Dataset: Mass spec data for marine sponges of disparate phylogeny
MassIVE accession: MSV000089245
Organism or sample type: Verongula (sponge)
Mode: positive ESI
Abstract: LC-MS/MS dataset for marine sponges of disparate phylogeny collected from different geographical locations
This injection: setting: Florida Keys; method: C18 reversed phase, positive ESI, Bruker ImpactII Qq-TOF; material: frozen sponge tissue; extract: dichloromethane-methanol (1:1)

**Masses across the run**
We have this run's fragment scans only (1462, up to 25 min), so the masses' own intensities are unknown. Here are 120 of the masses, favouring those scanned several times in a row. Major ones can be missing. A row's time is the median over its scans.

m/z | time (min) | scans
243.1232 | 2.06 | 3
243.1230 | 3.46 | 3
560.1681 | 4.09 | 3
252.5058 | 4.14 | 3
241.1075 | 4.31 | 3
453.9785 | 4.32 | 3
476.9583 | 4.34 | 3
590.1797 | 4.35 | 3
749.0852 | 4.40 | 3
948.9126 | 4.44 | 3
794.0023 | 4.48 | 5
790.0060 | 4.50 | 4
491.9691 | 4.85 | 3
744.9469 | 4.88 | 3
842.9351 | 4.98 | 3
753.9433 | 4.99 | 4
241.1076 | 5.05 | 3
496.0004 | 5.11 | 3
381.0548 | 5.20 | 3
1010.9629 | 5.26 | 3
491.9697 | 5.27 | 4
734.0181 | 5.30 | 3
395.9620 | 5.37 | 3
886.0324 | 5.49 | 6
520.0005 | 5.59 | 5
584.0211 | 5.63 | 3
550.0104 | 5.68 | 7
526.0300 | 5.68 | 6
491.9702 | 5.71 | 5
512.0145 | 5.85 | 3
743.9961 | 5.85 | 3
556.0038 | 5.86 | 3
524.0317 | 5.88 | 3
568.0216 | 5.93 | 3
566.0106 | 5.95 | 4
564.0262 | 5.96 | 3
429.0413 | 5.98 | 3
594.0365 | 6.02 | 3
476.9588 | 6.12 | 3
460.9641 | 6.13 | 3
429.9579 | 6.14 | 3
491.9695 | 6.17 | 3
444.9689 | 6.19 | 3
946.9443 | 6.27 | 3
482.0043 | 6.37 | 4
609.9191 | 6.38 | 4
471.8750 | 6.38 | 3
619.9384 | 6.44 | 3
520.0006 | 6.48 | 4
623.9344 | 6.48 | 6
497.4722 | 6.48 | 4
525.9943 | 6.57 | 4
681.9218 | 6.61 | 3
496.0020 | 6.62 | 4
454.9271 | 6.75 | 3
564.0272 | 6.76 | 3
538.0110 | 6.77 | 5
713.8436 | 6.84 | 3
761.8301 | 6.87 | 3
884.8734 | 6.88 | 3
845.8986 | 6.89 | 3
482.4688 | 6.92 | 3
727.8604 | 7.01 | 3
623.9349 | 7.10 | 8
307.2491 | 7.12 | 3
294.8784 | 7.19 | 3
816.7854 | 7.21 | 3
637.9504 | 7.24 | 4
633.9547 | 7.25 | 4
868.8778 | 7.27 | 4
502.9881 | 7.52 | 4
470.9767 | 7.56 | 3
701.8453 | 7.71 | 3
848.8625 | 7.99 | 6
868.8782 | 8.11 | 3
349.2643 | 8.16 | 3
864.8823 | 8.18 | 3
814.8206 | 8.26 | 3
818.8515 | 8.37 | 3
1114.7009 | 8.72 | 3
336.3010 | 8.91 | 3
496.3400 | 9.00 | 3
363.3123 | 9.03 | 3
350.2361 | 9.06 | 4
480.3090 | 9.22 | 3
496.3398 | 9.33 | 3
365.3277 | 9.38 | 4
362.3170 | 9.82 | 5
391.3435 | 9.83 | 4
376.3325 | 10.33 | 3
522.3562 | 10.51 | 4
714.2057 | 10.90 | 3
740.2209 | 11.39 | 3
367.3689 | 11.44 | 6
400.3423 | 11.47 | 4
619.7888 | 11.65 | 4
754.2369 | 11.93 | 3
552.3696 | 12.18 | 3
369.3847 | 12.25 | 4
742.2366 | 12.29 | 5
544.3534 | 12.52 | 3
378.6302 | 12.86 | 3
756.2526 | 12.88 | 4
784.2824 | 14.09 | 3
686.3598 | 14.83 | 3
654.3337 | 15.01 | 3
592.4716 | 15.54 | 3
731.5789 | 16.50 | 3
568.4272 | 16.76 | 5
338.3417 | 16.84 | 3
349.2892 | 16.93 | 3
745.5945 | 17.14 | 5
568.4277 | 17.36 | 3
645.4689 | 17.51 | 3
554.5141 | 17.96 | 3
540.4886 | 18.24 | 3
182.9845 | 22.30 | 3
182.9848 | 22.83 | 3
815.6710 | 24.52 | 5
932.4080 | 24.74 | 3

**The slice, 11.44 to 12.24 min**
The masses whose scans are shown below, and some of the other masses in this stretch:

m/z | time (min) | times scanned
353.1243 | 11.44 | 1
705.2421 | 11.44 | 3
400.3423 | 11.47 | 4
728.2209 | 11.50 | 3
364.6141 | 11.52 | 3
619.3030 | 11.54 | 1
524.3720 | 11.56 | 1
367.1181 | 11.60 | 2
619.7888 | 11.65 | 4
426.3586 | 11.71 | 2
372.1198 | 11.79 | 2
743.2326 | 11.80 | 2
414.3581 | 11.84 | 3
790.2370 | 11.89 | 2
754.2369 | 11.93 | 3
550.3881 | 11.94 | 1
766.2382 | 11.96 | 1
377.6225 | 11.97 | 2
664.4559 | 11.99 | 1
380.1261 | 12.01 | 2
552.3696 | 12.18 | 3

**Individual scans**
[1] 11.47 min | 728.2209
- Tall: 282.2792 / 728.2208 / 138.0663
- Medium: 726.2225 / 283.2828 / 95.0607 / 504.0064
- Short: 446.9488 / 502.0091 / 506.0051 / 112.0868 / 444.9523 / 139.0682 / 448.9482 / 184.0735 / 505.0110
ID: Fragments with one fitting formula: 138.0663 C6H8N3O+, 95.0607 C5H7N2+.

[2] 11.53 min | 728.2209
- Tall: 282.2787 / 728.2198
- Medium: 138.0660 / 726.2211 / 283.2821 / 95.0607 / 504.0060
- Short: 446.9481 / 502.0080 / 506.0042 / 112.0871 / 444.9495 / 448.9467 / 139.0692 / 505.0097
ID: Fragments with one fitting formula: 138.0660 C6H8N3O+, 95.0607 C5H7N2+.

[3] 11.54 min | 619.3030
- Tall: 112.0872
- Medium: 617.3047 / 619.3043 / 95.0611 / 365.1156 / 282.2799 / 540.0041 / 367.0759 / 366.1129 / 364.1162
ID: Fragments with one fitting formula: 112.0872 C5H10N3+, 95.0611 C5H7N2+.

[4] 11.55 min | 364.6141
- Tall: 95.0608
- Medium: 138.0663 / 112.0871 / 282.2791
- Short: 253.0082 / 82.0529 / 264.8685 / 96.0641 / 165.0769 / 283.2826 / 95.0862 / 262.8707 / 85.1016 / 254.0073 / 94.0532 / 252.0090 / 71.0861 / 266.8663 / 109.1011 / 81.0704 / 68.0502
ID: Fragments with one fitting formula: 138.0663 C6H8N3O+, 112.0871 C5H10N3+, 95.0608 C5H7N2+.

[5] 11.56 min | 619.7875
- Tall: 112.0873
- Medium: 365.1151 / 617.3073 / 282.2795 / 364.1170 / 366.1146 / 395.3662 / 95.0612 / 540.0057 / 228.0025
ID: Fragments with one fitting formula: 112.0873 C5H10N3+, 95.0612 C5H7N2+.

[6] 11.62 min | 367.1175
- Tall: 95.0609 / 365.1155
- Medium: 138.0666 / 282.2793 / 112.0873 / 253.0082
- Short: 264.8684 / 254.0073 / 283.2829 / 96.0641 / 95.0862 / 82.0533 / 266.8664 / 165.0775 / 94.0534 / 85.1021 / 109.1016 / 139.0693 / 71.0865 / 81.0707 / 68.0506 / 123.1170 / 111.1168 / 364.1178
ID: Fragments with one fitting formula: 138.0666 C6H8N3O+, 95.0862 C7H11+, 95.0609 C5H7N2+.

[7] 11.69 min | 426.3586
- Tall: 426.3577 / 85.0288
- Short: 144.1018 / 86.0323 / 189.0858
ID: Composition C25H48NO4+; not identified further. Estimated probability 1.00. Likely class: Fatty Acyls.
Peaks: 426.3577 C25H48NO4+ (precursor); 144.1018 C7H14NO2+; 85.0288 C4H5O2+

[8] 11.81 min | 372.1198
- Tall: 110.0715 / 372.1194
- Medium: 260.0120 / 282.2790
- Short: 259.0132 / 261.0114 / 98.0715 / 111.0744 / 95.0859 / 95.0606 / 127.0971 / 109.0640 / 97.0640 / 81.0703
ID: Formula candidates: C18H18N3O6+ 0.73. If right, neutral C18H17N3O6, [M+H]+. If C18H18N3O6+: fragment formulas: 110.0715 C5H8N3+, 98.0715 C4H8N3+, 95.0859 C7H11+.

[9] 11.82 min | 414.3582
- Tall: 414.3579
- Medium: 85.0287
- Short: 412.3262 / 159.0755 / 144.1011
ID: Composition C24H48NO4+; not identified further. Estimated probability 0.99. Likely class: Fatty Acyls.
Peaks: 414.3579 C24H48NO4+ (precursor); 85.0287 C4H5O2+

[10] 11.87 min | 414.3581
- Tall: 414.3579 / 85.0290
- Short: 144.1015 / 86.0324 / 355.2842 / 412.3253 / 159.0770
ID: Fragments are those of a acylcarnitine. Mass fits CAR 17:0, C24H47NO4, as [M+H]+. Branching and the place of the chain on the backbone are not determined.
Peaks: 414.3579 C24H48NO4+ (precursor); 144.1015 C7H14NO2+; 85.0290 C4H5O2+

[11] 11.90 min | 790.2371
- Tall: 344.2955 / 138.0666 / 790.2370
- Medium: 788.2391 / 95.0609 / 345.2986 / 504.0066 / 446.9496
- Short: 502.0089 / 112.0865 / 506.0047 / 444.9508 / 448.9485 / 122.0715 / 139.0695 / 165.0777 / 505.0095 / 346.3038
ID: Fragments with one fitting formula: 138.0666 C6H8N3O+, 112.0865 C5H10N3+, 95.0609 C5H7N2+.

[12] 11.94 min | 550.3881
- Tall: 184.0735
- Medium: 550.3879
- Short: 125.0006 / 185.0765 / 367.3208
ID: Probably LPC 20:1, C28H56NO7P, as [M+H]+. Estimated probability 0.78.
Peaks: 550.3879 C28H57NO7P+ (precursor); 367.3208 C23H43O3+; 184.0735 C5H15NO4P+; 125.0006 C2H6O4P+

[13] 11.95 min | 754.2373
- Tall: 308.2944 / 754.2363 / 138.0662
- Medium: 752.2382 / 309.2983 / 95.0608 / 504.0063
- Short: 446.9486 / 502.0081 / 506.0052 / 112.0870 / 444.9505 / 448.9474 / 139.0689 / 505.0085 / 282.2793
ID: Fragments with one fitting formula: 138.0662 C6H8N3O+, 112.0870 C5H10N3+, 95.0608 C5H7N2+.

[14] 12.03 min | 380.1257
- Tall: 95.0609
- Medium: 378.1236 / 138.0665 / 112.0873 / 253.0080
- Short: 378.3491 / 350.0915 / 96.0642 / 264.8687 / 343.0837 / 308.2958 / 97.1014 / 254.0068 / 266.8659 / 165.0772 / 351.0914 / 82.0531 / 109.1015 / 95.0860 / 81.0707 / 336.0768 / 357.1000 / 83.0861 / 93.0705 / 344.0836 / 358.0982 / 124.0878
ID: Fragments with one fitting formula: 138.0665 C6H8N3O+, 112.0873 C5H10N3+, 95.0609 C5H7N2+.

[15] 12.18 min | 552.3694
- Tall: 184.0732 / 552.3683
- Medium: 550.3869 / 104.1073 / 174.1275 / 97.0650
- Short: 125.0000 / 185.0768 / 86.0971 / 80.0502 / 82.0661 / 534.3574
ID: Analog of LPC 18:1; mass difference +30.0106, +CH2O. Formula C27H54NO8P, [M+H]+. The formula is firmer than the structure.
Peaks: 552.3683 C27H55NO8P+ (precursor); 184.0732 C5H15NO4P+; 125.0000 C2H6O4P+; 104.1073 C5H14NO+; 97.0650 C6H9O+; 86.0971 C5H12N+

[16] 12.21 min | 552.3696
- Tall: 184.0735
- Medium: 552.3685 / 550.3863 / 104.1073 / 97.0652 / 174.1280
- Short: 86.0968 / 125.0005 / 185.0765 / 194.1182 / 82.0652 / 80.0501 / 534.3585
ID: Fragments with one fitting formula: 174.1280 C12H16N+, 104.1073 C5H14NO+, 97.0652 C6H9O+, 86.0968 C5H12N+.

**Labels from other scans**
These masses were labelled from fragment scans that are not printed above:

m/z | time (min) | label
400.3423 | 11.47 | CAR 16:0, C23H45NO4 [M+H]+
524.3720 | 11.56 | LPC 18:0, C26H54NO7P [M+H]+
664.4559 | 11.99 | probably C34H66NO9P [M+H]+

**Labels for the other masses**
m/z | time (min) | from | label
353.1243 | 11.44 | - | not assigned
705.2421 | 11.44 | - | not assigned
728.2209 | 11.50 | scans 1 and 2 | not assigned
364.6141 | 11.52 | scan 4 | not assigned
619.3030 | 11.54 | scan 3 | not assigned
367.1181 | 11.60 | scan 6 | not assigned
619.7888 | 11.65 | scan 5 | not assigned
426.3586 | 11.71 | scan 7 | C25H48NO4+
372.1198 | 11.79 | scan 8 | not assigned
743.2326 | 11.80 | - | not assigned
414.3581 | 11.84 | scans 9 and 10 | CAR 17:0, C24H47NO4 [M+H]+
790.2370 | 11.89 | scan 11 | not assigned
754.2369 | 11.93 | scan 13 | not assigned
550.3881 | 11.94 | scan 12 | likely LPC 20:1, C28H56NO7P [M+H]+
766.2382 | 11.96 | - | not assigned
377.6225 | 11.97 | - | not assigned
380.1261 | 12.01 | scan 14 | not assigned
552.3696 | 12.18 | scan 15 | probably C27H54NO8P [M+H]+